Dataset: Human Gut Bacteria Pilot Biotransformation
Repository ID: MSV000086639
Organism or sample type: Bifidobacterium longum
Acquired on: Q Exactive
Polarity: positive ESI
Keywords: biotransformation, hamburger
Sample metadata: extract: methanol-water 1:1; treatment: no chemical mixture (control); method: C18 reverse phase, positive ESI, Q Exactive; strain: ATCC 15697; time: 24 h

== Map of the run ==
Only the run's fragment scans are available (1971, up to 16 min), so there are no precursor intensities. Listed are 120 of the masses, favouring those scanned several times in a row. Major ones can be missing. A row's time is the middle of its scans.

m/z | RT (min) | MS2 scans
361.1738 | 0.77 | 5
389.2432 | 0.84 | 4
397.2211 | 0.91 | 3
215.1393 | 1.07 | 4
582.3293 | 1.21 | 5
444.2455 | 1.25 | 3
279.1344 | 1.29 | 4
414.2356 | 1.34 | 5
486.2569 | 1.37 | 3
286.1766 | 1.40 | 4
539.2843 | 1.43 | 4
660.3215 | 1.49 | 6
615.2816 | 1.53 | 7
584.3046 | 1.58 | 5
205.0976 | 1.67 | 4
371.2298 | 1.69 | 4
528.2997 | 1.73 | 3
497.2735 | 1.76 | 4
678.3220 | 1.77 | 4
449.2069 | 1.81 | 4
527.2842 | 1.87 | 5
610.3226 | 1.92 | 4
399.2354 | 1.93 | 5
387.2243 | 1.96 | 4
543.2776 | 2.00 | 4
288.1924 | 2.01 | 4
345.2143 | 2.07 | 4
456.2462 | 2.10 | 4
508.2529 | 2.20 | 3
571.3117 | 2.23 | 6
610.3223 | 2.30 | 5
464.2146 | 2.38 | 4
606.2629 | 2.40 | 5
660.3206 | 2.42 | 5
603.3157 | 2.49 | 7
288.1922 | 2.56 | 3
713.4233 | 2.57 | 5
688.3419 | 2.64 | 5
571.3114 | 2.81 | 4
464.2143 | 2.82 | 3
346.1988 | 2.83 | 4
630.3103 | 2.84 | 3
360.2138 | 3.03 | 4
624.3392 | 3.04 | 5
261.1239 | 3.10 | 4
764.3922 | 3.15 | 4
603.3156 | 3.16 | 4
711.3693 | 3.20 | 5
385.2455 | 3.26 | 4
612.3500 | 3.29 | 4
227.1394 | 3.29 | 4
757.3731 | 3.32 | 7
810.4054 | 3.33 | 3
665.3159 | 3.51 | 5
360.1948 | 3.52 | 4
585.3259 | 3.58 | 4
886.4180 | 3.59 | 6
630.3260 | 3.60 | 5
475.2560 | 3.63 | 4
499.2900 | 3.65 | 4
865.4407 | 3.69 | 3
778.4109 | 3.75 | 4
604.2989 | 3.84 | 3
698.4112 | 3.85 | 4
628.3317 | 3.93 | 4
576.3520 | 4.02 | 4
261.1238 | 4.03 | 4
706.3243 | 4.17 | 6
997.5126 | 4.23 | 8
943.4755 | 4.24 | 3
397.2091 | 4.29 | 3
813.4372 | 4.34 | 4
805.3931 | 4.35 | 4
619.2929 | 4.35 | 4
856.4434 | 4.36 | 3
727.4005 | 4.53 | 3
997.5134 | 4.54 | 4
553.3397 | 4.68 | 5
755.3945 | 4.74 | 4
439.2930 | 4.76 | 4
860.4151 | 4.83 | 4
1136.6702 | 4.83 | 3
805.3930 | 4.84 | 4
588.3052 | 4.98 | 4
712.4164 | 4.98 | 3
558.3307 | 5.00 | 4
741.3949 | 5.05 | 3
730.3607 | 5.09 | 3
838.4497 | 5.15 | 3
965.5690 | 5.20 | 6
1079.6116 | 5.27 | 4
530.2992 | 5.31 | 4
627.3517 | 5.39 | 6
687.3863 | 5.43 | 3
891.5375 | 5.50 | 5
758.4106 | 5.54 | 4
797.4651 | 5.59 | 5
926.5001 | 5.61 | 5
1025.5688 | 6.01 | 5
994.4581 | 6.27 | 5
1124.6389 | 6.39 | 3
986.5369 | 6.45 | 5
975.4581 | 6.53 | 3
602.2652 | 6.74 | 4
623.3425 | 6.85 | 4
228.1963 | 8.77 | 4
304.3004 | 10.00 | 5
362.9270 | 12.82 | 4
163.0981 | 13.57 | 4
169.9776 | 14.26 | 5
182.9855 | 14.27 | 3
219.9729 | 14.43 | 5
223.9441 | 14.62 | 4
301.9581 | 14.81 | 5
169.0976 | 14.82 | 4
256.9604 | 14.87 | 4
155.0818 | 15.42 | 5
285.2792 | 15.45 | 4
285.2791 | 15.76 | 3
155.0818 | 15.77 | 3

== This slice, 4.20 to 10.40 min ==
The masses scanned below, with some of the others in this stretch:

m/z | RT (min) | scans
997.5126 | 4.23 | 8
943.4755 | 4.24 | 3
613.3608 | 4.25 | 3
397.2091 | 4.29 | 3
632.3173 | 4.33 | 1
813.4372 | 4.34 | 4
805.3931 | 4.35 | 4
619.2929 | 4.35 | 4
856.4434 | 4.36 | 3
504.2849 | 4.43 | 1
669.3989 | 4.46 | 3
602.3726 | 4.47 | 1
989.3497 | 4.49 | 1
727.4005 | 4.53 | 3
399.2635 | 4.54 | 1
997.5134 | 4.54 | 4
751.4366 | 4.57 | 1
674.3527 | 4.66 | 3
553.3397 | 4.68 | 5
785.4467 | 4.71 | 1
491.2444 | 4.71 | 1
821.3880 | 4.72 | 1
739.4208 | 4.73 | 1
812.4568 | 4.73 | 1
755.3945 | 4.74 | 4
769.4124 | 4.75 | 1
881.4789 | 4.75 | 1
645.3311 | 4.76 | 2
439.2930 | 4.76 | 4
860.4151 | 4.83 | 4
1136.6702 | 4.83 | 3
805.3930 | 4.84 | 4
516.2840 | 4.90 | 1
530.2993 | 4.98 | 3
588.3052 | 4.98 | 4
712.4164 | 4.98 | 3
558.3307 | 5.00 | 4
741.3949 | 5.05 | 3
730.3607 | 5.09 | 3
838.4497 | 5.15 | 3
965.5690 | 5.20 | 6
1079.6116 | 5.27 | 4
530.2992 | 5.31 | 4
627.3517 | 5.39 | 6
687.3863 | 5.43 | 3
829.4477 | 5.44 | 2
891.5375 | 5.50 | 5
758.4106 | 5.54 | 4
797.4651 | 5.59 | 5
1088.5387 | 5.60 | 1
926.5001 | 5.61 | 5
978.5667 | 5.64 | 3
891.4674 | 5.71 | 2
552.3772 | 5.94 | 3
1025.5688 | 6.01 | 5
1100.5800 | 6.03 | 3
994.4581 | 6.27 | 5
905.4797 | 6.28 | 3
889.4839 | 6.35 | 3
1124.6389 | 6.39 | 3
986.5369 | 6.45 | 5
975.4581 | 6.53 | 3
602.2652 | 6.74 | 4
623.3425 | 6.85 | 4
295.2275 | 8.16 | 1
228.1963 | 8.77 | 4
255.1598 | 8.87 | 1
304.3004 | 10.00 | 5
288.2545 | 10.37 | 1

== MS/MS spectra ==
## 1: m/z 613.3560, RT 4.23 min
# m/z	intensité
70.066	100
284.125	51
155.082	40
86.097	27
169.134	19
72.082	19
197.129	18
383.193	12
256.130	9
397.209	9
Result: C28H49N6O9+; most likely C28H48N6O9 as [M+H]+. No structure assigned.
Assigned peaks:
  m/z 397.209 C18H29N4O6+
  m/z 383.193 C17H27N4O6+
  m/z 284.125 C12H18N3O5+
  m/z 256.130 C11H18N3O4+
  m/z 197.129 C10H17N2O2+
  m/z 169.134 C9H17N2O+
  m/z 155.082 C7H11N2O2+
  m/z 86.097 C5H12N+
  m/z 72.082 C4H10N+
  m/z 70.066 C4H8N+

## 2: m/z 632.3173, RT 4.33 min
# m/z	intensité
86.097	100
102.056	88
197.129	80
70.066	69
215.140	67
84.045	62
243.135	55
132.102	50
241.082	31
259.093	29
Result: C27H46N5O12+; most likely C27H45N5O12 as [M+H]+. No structure assigned.
Assigned peaks:
  m/z 259.093 C10H15N2O6+
  m/z 243.135 C11H19N2O4+
  m/z 241.082 C10H13N2O5+
  m/z 215.140 C10H19N2O3+
  m/z 197.129 C10H17N2O2+
  m/z 132.102 C6H14NO2+
  m/z 102.056 C4H8NO2+
  m/z 86.097 C5H12N+
  m/z 84.045 C4H6NO+
  m/z 70.066 C4H8N+

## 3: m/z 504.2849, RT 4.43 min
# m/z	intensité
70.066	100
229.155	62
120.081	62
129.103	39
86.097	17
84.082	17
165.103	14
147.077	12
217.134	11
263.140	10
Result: C25H38N5O6+; most likely C25H37N5O6 as [M+H]+. No structure assigned.
Assigned peaks:
  m/z 263.140 C14H19N2O3+
  m/z 229.155 C11H21N2O3+
  m/z 217.134 C13H17N2O+
  m/z 165.103 C9H13N2O+
  m/z 147.077 C5H11N2O3+
  m/z 129.103 C6H13N2O+
  m/z 120.081 C8H10N+
  m/z 86.097 C5H12N+
  m/z 84.082 C5H10N+
  m/z 70.066 C4H8N+

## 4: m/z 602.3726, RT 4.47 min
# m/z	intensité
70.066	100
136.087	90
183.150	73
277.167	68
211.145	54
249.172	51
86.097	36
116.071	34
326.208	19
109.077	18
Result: Small ions: 136.087 C7H10N3+, 116.071 C5H10NO2+, 109.077 C6H9N2+, 86.097 C5H12N+. Possible markers: 86.097 (leucine or isoleucine immonium).

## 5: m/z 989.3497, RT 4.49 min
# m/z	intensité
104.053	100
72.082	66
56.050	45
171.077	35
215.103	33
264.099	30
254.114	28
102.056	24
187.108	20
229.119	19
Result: Small ions: 171.077 C7H11N2O3+, 102.056 C4H8NO2+, 72.082 C4H10N+.

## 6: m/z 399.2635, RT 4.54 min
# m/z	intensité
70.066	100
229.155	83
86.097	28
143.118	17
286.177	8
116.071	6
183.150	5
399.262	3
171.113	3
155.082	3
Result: Small ions: 143.118 C7H15N2O+, 116.071 C5H10NO2+, 86.097 C5H12N+, 70.066 C4H8N+. Possible markers: 86.097 (leucine or isoleucine immonium), 70.066 (proline immonium).

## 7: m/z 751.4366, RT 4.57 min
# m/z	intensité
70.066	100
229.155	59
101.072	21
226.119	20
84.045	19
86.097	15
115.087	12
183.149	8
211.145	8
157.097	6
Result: Small ions: 115.087 C5H11N2O+, 101.072 C4H9N2O+, 86.097 C5H12N+, 84.045 C4H6NO+, 70.066 C4H8N+. Possible markers: 86.097 (leucine or isoleucine immonium), 84.045 (glutamate or glutamine fragment), 70.066 (proline immonium).

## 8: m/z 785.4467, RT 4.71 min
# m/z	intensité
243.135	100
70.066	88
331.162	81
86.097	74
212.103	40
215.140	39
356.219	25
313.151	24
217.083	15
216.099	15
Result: Small ions: 86.097 C5H12N+, 70.066 C4H8N+. Possible markers: 86.097 (leucine or isoleucine immonium), 70.066 (proline immonium).

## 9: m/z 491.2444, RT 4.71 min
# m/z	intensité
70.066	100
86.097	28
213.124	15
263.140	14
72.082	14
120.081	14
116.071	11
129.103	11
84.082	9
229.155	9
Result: Small ions: 129.103 C6H13N2O+, 120.081 C8H10N+, 116.071 C5H10NO2+, 86.097 C5H12N+, 84.082 C5H10N+, 72.082 C4H10N+, 70.066 C4H8N+. Possible markers: 86.097 (leucine or isoleucine immonium), 70.066 (proline immonium).

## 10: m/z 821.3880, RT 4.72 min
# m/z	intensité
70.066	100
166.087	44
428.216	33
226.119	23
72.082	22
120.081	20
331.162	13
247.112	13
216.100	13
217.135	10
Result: Tentative composition C37H57N8O11S+. This spectrum alone may not be enough to confirm it.
Assigned peaks:
  m/z 226.119 C10H16N3O3+
  m/z 216.100 C9H10N7+
  m/z 120.081 C8H10N+
  m/z 72.082 C4H10N+
  m/z 70.066 C4H8N+
Possible structures for C37H56N8O11S [M+H]+ (probability):
  CCC(C)C(NC(=O)C1CCCN1C(=O)C(CCSC)NC(=O)C(N)CC(=O)O)C(=O)NC(CCC(N)=O)C(=O)NC(C)C(=O)NC(Cc1ccccc1)C(=O)O: 0.11
  none of these: 0.89

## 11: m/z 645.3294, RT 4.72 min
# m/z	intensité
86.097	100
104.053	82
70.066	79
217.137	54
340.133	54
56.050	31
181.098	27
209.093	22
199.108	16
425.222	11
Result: Tentative composition C28H49N6O9S+.
Assigned peaks:
  m/z 217.137 C10H21N2OS+
  m/z 209.093 C10H13N2O3+
  m/z 199.108 C9H15N2O3+
  m/z 181.098 C9H13N2O2+
  m/z 104.053 C4H10NS+
  m/z 86.097 C5H12N+
  m/z 70.066 C4H8N+
  m/z 56.050 C3H6N+
Possible structures for C28H48N6O9S [M+H]+ (probability):
  CCC(C)C(NC(=O)C(CCSC)NC(=O)C1CCCN1C(=O)C(N)CCC(=O)O)C(=O)NCC(=O)NC(C(=O)O)C(C)C: 0.19
  none of these: 0.81

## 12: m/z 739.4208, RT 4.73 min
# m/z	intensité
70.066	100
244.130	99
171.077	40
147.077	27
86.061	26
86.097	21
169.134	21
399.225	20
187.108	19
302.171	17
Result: Small ions: 171.077 C7H11N2O3+, 169.134 C9H17N2O+, 147.077 C5H11N2O3+, 86.097 C5H12N+, 86.061 C4H8NO+, 70.066 C4H8N+. Possible markers: 86.097 (leucine or isoleucine immonium), 70.066 (proline immonium).

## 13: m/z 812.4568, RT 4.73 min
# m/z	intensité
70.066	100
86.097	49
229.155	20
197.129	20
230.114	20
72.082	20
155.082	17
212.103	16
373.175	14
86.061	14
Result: C36H62N9O12+; most likely C36H61N9O12 as [M+H]+. No structure assigned. A better scan would help confirm this.
Assigned peaks:
  m/z 373.175 C16H21N8O3+
  m/z 230.114 C9H16N3O4+
  m/z 229.155 C11H21N2O3+
  m/z 212.103 C9H14N3O3+
  m/z 197.129 C10H17N2O2+
  m/z 155.082 C7H11N2O2+
  m/z 86.097 C5H12N+
  m/z 86.061 C4H8NO+
  m/z 72.082 C4H10N+
  m/z 70.066 C4H8N+

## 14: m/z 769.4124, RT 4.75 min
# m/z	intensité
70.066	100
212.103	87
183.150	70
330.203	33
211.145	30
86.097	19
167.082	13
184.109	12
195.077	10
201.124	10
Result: C34H57N8O12+; most likely C34H56N8O12 as [M+H]+. No structure assigned.
Assigned peaks:
  m/z 330.203 C15H28N3O5+
  m/z 212.103 C9H14N3O3+
  m/z 211.145 C11H19N2O2+
  m/z 201.124 C9H17N2O3+
  m/z 195.077 C9H11N2O3+
  m/z 184.109 C8H14N3O2+
  m/z 183.150 C10H19N2O+
  m/z 167.082 C8H11N2O2+
  m/z 86.097 C5H12N+
  m/z 70.066 C4H8N+

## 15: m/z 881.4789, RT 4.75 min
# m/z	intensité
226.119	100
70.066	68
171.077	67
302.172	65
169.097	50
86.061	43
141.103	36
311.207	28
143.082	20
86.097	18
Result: Small ions: 171.077 C7H11N2O3+, 143.082 C6H11N2O2+, 141.103 C7H13N2O+, 86.097 C5H12N+, 86.061 C4H8NO+. Possible markers: 86.097 (leucine or isoleucine immonium).

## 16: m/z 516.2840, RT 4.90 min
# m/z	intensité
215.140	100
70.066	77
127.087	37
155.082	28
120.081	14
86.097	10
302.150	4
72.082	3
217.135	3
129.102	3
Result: C26H38N5O6+; most likely C26H37N5O6 as [M+H]+. No structure assigned.
Assigned peaks:
  m/z 302.150 C16H20N3O3+
  m/z 215.140 C10H19N2O3+
  m/z 155.082 C7H11N2O2+
  m/z 127.087 C6H11N2O+
  m/z 120.081 C8H10N+
  m/z 86.097 C5H12N+
  m/z 70.066 C4H8N+
Possible structures for C26H37N5O6 [M+H]+ (probability):
  CC(C)C(NC(=O)C1CCCN1C(=O)C(Cc1ccccc1)NC(=O)C1CCCN1C(=O)CN)C(=O)O (in silico): 0.20
  none of these: 0.80

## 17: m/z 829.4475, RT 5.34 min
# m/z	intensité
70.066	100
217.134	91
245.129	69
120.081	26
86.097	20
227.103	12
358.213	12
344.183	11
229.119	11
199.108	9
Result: C40H61N8O11+; most likely C40H60N8O11 as [M+H]+. No structure assigned.
Assigned peaks:
  m/z 358.213 C20H28N3O3+
  m/z 344.183 C15H26N3O6+
  m/z 245.129 C14H17N2O2+
  m/z 229.119 C10H17N2O4+
  m/z 227.103 C10H15N2O4+
  m/z 217.134 C13H17N2O+
  m/z 199.108 C9H15N2O3+
  m/z 120.081 C8H10N+
  m/z 86.097 C5H12N+
  m/z 70.066 C4H8N+

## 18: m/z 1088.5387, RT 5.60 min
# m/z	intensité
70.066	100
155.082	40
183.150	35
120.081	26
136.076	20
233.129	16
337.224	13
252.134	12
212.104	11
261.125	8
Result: Small ions: 155.082 C7H11N2O2+, 136.076 C8H10NO+, 120.081 C8H10N+, 70.066 C4H8N+. Possible markers: 136.076 (tyrosine immonium), 120.081 (phenylalanine immonium), 70.066 (proline immonium).

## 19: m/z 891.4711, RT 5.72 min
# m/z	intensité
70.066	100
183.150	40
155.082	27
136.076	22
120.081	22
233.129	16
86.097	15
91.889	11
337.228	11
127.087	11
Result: Small ions: 155.082 C7H11N2O2+, 136.076 C8H10NO+, 127.087 C6H11N2O+, 120.081 C8H10N+, 86.097 C5H12N+, 70.066 C4H8N+. Possible markers: 136.076 (tyrosine immonium), 120.081 (phenylalanine immonium), 86.097 (leucine or isoleucine immonium).

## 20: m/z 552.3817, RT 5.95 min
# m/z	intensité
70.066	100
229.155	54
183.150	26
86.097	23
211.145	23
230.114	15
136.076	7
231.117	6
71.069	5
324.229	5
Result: Small ions: 136.076 C8H10NO+, 86.097 C5H12N+, 70.066 C4H8N+. Possible markers: 86.097 (leucine or isoleucine immonium), 70.066 (proline immonium). Formula candidates: C33H50N3O4+ 0.09.

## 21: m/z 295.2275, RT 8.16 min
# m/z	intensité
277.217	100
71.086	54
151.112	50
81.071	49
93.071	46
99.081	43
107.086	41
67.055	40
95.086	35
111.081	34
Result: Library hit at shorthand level: FA 18:3;O | C18H30O3 | [M+H]+.
Assigned peaks:
  m/z 277.217 C18H29O2+ (H2O lost)
  m/z 151.112 C10H15O+
  m/z 107.086 C8H11+
  m/z 99.081 C6H11O+
  m/z 95.086 C7H11+
  m/z 93.071 C7H9+
  m/z 81.071 C6H9+
  m/z 71.086 C5H11+
  m/z 67.055 C5H7+

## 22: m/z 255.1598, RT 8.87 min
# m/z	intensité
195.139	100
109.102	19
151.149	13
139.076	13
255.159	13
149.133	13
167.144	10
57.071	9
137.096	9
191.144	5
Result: C14H23O4+; most likely C14H22O4 as [M+H]+. No structure assigned.
Assigned peaks:
  m/z 255.159 C14H23O4+ (precursor)
  m/z 195.139 C12H19O2+ (C2H4O2 lost)
  m/z 191.144 C13H19O+ (CH2O2 + H2O lost)
  m/z 167.144 C11H19O+ (C3H4O3 lost)
  m/z 151.149 C11H19+
  m/z 149.133 C11H17+
  m/z 139.076 C8H11O2+
  m/z 137.096 C9H13O+
  m/z 109.102 C8H13+
  m/z 57.071 C4H9+

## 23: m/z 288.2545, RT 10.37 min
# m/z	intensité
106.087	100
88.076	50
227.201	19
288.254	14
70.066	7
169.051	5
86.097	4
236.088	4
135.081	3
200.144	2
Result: C16H33NO3, seen as [M+H]+. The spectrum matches Lauryl diethanolamide, O=C(CCCCCCCCCCC)N(CCO)CCO (MSI level 2). Chain, branch and double-bond positions are not determined.
Assigned peaks:
  m/z 288.254 C16H34NO3+ (precursor)
  m/z 227.201 C14H27O2+ (C2H7NO lost)
  m/z 106.087 C4H12NO2+
  m/z 88.076 C4H10NO+
  m/z 70.066 C4H8N+

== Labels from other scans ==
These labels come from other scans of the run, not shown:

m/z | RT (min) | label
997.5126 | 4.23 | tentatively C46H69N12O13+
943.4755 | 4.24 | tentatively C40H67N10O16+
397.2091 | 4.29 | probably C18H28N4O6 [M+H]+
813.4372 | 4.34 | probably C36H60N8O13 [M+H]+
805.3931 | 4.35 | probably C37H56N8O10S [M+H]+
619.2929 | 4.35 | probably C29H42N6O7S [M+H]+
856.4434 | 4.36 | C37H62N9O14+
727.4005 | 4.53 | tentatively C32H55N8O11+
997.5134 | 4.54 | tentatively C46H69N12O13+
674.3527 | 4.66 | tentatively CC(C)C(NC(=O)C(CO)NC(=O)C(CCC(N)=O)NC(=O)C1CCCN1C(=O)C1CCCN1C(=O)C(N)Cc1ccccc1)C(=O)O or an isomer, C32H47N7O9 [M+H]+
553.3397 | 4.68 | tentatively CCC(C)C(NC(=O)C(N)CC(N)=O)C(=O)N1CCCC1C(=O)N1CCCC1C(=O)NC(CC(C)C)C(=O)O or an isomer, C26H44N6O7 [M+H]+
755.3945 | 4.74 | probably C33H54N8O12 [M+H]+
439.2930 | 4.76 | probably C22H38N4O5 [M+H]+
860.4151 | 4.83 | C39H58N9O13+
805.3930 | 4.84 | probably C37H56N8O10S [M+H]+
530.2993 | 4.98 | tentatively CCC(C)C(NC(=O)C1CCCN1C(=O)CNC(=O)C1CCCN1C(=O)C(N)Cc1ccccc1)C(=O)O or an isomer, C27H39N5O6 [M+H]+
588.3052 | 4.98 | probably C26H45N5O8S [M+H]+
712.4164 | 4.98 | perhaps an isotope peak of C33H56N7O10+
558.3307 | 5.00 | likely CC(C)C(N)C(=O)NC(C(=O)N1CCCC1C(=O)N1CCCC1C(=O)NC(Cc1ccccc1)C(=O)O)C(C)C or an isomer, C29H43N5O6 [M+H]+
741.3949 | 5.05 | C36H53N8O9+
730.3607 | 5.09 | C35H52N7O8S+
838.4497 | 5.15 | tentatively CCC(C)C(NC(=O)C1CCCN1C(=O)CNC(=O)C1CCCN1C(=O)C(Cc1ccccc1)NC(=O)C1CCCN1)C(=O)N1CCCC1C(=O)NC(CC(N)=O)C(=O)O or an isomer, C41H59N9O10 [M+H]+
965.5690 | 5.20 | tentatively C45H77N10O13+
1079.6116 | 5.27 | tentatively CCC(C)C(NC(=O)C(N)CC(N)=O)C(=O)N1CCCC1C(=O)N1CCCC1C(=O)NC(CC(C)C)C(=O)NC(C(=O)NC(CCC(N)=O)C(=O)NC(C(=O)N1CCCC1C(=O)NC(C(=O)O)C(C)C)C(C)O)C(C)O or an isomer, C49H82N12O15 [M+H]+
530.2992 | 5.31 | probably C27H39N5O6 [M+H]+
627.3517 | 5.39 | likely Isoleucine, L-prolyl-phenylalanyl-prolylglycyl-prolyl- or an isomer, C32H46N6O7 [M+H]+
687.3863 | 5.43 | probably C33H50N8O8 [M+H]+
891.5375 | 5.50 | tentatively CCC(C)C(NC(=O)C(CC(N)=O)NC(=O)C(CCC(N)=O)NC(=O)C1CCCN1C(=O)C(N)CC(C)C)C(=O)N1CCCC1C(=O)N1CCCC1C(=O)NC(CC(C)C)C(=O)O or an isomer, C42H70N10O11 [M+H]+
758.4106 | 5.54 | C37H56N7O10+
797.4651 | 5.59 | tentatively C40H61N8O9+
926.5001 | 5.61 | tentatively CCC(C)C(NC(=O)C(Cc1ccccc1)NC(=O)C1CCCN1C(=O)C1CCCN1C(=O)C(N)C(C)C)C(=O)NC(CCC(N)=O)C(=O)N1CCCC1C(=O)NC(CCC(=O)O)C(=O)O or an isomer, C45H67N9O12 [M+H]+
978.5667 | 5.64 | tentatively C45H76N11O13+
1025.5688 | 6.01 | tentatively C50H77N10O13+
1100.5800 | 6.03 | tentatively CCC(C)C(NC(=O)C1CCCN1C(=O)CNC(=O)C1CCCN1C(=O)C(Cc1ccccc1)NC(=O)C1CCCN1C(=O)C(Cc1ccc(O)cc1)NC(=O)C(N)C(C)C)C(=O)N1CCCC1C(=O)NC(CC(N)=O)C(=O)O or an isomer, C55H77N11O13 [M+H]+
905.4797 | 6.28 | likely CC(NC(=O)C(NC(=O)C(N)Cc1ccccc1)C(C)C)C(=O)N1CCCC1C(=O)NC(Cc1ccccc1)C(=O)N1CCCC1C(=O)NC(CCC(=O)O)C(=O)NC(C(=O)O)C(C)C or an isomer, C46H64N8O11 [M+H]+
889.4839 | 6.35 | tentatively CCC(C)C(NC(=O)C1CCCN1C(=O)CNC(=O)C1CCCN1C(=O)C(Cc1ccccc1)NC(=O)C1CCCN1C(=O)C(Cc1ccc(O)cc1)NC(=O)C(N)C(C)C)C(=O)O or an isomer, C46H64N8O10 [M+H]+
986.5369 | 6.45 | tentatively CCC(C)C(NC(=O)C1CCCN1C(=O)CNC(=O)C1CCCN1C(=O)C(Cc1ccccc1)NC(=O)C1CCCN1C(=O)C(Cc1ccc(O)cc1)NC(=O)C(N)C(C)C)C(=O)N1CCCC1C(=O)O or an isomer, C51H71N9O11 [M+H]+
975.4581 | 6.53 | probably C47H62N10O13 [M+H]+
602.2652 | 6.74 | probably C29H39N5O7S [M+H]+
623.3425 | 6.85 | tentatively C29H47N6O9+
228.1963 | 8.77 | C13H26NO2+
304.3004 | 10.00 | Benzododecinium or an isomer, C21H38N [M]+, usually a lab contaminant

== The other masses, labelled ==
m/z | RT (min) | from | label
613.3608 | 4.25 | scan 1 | probably C28H48N6O9 [M+H]+
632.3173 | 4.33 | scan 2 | probably C27H45N5O12 [M+H]+
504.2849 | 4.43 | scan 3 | probably C25H37N5O6 [M+H]+
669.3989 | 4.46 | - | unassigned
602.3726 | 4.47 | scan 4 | unassigned
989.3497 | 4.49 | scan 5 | unassigned
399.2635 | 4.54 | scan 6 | unassigned
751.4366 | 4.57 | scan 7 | unassigned
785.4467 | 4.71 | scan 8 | unassigned
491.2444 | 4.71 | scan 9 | unassigned
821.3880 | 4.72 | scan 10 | tentatively C37H57N8O11S+
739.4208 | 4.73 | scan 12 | unassigned
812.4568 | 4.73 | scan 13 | probably C36H61N9O12 [M+H]+
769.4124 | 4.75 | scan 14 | probably C34H56N8O12 [M+H]+
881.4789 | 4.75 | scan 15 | unassigned
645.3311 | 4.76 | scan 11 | tentatively C28H49N6O9S+
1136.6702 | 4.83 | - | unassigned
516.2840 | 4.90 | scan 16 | probably C26H37N5O6 [M+H]+
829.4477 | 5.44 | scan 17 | probably C40H60N8O11 [M+H]+
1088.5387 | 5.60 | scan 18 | unassigned
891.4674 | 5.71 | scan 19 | unassigned
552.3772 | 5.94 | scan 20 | unassigned
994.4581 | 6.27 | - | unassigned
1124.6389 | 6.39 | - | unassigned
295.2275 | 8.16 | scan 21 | putatively FA 18:3;O, C18H30O3 [M+H]+
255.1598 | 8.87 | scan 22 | probably C14H22O4 [M+H]+
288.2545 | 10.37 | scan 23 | putatively Lauryl diethanolamide or an isomer, C16H33NO3 [M+H]+, usually a lab contaminant